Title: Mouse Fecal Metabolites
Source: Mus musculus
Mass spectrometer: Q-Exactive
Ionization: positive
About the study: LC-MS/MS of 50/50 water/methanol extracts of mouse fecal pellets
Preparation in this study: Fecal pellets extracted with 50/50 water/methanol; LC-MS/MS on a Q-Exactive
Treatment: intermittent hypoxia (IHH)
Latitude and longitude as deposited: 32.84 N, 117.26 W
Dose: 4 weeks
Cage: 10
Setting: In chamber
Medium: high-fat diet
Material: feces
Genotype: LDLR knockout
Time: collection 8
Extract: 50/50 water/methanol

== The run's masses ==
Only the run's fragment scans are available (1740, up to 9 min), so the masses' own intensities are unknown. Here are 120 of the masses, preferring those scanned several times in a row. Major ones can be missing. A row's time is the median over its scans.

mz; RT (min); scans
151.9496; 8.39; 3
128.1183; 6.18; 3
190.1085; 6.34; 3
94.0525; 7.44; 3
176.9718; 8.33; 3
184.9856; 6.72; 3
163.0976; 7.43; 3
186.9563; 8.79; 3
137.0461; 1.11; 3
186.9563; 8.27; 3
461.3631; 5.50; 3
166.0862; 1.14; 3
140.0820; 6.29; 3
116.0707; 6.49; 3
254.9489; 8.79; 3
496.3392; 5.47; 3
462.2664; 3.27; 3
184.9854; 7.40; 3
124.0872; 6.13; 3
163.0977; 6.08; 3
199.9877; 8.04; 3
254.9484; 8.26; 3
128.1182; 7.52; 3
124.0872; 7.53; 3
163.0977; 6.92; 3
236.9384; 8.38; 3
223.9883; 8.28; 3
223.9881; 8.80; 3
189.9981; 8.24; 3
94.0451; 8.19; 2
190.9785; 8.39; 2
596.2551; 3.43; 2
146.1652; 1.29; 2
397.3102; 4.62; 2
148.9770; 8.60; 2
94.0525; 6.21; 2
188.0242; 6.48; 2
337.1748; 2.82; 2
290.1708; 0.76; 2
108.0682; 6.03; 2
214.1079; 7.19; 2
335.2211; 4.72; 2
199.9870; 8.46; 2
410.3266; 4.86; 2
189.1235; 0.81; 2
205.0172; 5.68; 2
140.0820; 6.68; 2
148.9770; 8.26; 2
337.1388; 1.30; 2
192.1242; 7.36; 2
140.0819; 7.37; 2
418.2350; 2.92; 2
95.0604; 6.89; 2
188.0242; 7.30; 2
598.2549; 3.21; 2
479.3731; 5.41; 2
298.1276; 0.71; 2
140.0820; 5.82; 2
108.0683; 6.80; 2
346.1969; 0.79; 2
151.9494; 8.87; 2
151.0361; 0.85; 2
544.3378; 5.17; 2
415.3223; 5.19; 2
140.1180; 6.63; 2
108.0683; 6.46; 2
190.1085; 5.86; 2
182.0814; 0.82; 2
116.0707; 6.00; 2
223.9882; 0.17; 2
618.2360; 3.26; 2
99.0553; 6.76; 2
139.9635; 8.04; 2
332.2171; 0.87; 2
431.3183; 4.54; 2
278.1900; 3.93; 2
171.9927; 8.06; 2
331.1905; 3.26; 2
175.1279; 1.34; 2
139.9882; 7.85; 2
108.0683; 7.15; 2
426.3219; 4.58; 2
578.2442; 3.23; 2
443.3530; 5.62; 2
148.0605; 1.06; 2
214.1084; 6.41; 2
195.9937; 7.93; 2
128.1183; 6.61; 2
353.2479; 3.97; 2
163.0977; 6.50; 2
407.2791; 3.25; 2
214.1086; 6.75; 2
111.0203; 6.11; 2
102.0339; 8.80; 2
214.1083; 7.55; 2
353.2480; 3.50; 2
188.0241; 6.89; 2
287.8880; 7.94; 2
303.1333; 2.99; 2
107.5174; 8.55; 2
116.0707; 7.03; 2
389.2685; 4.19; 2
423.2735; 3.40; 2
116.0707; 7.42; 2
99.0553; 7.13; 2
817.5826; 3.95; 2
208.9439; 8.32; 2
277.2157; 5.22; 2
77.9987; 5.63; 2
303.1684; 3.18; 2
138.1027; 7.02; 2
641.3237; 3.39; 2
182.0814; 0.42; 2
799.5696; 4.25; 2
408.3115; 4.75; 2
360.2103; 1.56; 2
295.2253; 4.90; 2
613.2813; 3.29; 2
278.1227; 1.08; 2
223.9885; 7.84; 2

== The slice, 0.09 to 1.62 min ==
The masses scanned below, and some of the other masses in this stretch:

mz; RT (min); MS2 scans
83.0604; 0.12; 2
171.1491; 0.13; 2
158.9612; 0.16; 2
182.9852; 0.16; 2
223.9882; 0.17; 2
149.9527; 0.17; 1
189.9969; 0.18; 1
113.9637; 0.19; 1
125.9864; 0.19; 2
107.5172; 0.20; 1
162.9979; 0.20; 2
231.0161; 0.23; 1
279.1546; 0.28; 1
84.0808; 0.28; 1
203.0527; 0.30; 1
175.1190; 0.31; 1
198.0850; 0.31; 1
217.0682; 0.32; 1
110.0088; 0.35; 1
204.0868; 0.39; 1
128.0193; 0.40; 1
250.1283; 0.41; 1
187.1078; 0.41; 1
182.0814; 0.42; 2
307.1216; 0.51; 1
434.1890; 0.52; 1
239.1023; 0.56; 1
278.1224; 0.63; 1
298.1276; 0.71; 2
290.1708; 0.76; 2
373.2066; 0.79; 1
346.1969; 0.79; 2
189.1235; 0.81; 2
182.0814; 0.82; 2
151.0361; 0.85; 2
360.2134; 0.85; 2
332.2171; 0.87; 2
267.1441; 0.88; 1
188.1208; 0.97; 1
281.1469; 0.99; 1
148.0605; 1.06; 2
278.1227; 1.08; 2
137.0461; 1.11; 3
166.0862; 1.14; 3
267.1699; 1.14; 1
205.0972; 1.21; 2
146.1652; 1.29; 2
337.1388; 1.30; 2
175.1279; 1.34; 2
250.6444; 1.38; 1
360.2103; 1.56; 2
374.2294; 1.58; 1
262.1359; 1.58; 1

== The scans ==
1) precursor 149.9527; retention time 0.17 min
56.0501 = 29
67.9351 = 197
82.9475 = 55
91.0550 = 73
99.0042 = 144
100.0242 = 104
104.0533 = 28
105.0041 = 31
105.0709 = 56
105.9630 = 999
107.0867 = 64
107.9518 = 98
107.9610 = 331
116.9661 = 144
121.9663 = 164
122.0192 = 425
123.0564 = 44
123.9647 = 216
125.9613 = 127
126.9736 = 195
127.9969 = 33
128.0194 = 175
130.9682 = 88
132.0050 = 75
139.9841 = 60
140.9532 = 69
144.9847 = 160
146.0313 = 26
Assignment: Likely inorganic or metal-containing ion. Estimated probability 0.80.

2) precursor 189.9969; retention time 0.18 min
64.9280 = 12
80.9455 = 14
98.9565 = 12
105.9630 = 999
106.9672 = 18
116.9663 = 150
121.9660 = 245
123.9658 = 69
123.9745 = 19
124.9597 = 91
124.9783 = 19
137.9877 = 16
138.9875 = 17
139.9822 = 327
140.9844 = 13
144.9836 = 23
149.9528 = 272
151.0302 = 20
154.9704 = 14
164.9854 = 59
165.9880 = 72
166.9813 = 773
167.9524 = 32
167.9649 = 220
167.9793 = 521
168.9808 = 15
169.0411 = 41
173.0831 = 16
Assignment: Likely inorganic or metal-containing ion. Estimated probability 0.80.

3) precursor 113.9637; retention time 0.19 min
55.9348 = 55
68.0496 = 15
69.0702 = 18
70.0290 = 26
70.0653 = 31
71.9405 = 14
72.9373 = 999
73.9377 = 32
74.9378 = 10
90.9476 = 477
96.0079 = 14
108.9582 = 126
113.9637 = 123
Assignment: Likely iron adduct ion: FeC2H4NO+. Estimated probability 0.97.

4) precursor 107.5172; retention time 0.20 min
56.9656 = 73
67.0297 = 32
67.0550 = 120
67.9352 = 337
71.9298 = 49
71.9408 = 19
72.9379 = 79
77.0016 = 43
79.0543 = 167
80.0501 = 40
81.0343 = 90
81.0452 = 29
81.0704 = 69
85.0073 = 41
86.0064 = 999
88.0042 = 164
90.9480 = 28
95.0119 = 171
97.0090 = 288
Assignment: Unknown.

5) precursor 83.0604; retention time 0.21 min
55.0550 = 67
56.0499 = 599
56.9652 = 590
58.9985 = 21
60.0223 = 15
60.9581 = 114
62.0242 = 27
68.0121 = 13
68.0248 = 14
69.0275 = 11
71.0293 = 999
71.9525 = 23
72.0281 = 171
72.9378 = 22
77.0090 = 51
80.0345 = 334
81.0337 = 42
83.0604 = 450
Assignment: Ion formula C4H7N2+; adduct and structure open. A better scan would help confirm this. Some main peaks are unassigned, so the spectrum may be mixed.

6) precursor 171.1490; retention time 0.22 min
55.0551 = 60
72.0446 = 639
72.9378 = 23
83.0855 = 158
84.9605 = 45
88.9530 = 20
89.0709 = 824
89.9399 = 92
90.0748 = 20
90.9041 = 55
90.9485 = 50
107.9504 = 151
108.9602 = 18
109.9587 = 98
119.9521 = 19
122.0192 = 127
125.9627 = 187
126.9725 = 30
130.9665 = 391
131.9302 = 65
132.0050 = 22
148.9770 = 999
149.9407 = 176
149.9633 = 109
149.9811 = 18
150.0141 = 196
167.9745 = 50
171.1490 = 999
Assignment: Tentative composition C9H19N2O+.

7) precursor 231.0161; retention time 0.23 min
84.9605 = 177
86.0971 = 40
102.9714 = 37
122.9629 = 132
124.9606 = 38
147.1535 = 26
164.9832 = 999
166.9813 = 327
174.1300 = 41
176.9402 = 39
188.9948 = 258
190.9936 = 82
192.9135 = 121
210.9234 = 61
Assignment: Likely inorganic or metal-containing ion. Estimated probability 0.80.

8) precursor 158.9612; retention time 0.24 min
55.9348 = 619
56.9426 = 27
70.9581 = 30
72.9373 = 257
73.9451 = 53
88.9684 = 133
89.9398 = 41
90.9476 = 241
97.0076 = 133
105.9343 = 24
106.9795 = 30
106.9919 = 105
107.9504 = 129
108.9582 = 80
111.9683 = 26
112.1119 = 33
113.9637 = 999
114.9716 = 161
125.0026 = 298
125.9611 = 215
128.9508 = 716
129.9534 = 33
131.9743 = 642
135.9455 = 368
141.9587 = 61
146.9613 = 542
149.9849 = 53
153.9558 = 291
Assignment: Likely inorganic or metal-containing ion. Estimated probability 0.80.

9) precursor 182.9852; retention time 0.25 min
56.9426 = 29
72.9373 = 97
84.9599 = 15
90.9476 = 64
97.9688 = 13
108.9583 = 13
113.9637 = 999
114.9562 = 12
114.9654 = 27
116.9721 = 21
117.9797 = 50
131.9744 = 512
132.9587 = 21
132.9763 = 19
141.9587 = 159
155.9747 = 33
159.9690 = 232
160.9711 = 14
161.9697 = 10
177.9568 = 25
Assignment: Likely inorganic or metal-containing ion. Estimated probability 0.80.

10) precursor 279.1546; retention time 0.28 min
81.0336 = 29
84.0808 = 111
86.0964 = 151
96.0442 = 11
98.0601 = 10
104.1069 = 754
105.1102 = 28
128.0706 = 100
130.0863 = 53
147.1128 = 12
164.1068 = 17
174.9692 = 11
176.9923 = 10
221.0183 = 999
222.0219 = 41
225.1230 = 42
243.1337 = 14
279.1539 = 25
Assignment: C11H23N2O6+; most likely C11H22N2O6 as [M+H]+. No structure assigned. A better scan would help confirm this. Estimated probability 0.92.
Assigned peaks:
m/z 279.1539 precursor
m/z 225.1230 C11H17N2O3+
m/z 130.0863 C6H12NO2+
m/z 128.0706 C6H10NO2+
m/z 104.1069 C5H14NO+
m/z 86.0964 C5H12N+
m/z 84.0808 C5H10N+
Possible structures for C11H22N2O6 [M+H]+ (probability):
NC(CCCCNCC(=O)C(O)C(O)CO)C(=O)O, p=0.36
NC(CCCCNCC1(O)OCC(O)C1O)C(=O)O, p=0.21
none of these, p=0.43

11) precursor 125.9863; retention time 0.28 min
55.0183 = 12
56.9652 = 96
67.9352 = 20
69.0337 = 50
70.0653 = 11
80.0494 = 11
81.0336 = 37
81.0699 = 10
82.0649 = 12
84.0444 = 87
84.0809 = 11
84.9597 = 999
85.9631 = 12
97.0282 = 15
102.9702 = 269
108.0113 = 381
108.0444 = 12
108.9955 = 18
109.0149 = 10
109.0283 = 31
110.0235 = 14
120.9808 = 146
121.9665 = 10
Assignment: Likely calcium adduct ion: CaC3H4NO2+. Estimated probability 0.65.

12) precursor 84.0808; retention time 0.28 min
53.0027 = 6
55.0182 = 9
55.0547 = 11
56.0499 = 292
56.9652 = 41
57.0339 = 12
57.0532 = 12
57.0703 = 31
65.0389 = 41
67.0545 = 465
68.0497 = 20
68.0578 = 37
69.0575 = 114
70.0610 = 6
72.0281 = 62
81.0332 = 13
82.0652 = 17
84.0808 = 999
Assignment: C5H10N+; most likely C5H9N as [M+H]+. No structure assigned. Estimated probability 0.83.
Assigned peaks:
m/z 84.0808 precursor
m/z 68.0497 C4H6N+
m/z 67.0545 C5H7+
m/z 57.0703 C4H9+
m/z 56.0499 C3H6N+

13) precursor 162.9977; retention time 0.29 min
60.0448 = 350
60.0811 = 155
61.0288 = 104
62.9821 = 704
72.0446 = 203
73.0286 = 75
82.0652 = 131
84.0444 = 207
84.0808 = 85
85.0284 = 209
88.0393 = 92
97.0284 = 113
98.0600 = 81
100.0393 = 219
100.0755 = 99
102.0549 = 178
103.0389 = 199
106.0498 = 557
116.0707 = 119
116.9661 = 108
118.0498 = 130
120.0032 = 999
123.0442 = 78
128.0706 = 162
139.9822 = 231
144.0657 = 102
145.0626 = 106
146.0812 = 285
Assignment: Likely inorganic or metal-containing ion. A better scan would help confirm this. Estimated probability 0.72.

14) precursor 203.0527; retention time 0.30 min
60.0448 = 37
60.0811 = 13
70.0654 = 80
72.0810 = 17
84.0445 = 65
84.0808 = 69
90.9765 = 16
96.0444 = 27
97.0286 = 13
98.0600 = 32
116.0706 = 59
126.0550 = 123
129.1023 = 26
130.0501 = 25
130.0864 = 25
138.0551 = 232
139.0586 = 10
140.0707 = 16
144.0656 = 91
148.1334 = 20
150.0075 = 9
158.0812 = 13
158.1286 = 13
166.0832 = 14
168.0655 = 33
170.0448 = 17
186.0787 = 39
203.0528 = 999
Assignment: Fragments with one fitting formula: 130.0501 C5H8NO3+, 84.0445 C4H6NO+, 60.0448 C2H6NO+. Commonly read as 84.0445 (glutamate or glutamine fragment), though other structures fit.

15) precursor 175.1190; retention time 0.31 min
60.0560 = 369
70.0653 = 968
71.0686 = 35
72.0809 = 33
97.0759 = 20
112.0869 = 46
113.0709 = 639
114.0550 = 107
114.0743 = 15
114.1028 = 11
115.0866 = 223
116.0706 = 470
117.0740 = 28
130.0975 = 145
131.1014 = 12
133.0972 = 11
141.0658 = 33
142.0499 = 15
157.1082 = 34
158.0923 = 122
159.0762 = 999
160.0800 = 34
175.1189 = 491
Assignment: Likely Arginine, NC(N)=NCCCC(N)C(=O)O (C6H14N4O2, [M+H]+). Estimated probability 0.88.
Assigned peaks:
m/z 175.1189 precursor
m/z 158.0923 C6H12N3O2+
m/z 130.0975 C5H12N3O+
m/z 116.0706 C5H10NO2+
m/z 115.0866 C5H11N2O+
m/z 114.0550 C5H8NO2+
m/z 113.0709 C5H9N2O+
m/z 112.0869 C5H10N3+
m/z 70.0653 C4H8N+
Possible structures for C6H14N4O2 [M+H]+ (probability):
Arginine, NC(N)=NCCCC(N)C(=O)O, p=0.88
none of these, p=0.12

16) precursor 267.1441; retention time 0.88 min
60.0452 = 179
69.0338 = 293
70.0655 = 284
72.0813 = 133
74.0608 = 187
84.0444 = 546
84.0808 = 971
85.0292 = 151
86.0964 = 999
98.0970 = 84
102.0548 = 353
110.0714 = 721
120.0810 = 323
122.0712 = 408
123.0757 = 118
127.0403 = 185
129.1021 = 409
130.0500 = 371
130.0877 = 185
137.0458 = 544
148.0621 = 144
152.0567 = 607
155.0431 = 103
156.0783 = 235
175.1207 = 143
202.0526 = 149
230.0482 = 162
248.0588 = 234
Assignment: Fragments with one fitting formula: 130.0500 C5H8NO3+, 120.0810 C8H10N+, 102.0548 C4H8NO2+, 98.0970 C6H12N+, 86.0964 C5H12N+, 85.0292 C4H5O2+, 84.0808 C5H10N+, 84.0444 C4H6NO+, 74.0608 C3H8NO+, 72.0813 C4H10N+, 70.0655 C4H8N+, 60.0452 C2H6NO+. Commonly read as 120.0810 (phenylalanine immonium), 86.0964 (leucine or isoleucine immonium), 84.0808 (lysine or pipecolate immonium), though other structures fit.

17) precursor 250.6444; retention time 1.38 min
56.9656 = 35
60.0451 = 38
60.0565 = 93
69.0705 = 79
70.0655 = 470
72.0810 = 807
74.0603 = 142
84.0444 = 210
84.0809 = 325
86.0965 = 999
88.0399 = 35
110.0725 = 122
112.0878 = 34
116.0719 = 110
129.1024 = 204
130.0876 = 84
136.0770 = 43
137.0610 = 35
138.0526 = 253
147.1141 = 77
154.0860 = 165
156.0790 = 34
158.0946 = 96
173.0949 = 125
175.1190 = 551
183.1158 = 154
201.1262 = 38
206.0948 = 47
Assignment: No annotation.

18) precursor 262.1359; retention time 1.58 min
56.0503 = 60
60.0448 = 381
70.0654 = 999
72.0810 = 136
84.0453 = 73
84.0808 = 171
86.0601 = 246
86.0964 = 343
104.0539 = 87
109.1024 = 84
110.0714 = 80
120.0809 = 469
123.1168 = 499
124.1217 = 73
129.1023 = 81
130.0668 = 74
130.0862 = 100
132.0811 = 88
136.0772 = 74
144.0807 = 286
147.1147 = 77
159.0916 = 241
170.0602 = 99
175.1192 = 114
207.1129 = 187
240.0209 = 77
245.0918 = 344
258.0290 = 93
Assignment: Fragments with one fitting formula: 159.0916 C10H11N2+, 144.0807 C10H10N+, 132.0811 C9H10N+, 123.1168 C9H15+, 120.0809 C8H10N+, 84.0808 C5H10N+, 72.0810 C4H10N+, 70.0654 C4H8N+, 60.0448 C2H6NO+, 56.0503 C3H6N+. Commonly read as 159.0916 (tryptophan immonium), 120.0809 (phenylalanine immonium), 84.0808 (lysine or pipecolate immonium), though other structures fit.

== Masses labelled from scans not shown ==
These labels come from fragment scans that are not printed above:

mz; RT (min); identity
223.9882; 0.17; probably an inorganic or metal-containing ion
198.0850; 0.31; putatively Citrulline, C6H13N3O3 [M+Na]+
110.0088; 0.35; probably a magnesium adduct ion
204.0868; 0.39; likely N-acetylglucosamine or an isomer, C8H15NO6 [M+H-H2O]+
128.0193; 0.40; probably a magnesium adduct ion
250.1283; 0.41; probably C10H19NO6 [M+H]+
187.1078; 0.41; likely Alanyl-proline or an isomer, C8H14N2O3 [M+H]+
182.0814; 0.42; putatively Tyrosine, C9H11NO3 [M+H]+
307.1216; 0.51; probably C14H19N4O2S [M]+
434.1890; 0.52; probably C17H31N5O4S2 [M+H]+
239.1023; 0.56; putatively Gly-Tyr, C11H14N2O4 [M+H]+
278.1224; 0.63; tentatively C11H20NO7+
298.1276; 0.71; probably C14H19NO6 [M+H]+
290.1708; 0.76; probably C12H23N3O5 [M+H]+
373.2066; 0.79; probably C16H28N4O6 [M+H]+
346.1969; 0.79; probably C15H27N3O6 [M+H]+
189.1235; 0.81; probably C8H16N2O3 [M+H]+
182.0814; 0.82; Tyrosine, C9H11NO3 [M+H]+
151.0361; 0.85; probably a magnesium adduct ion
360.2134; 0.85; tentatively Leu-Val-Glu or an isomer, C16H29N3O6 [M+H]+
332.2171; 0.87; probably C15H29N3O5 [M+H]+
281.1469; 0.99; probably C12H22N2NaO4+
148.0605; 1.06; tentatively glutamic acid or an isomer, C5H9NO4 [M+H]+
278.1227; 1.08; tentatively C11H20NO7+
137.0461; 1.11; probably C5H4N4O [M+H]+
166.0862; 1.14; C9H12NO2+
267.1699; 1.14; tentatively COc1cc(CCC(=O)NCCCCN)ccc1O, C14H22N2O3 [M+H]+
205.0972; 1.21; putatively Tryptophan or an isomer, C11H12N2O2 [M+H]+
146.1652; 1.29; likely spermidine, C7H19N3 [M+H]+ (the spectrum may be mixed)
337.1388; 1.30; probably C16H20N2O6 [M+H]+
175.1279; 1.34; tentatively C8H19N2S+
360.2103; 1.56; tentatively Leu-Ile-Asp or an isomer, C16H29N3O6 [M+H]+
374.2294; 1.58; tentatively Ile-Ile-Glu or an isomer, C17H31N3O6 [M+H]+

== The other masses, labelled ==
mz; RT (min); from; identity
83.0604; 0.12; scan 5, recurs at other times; probably C4H7N2+ (the spectrum may be mixed) (perhaps background, or a peak's tail)
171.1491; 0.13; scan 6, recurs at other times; tentatively C9H19N2O+ (perhaps background, or a peak's tail)
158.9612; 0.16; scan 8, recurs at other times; probably an inorganic or metal-containing ion (perhaps background, or a peak's tail)
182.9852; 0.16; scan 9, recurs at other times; probably an inorganic or metal-containing ion (perhaps background, or a peak's tail)
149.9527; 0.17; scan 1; probably an inorganic or metal-containing ion
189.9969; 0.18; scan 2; probably an inorganic or metal-containing ion
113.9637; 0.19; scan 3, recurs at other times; probably an iron adduct ion (perhaps background, or a peak's tail)
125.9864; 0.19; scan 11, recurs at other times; probably a calcium adduct ion (perhaps background, or a peak's tail)
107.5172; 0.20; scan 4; not assigned
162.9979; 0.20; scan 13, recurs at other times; probably an inorganic or metal-containing ion (perhaps background, or a peak's tail)
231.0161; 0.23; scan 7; probably an inorganic or metal-containing ion
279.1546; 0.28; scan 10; probably C11H22N2O6 [M+H]+
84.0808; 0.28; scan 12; probably C5H9N [M+H]+
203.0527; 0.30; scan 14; not assigned
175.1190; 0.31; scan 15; likely Arginine, C6H14N4O2 [M+H]+
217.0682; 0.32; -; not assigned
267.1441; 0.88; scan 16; not assigned
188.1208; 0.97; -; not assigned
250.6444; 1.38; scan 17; not assigned
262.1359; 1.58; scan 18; not assigned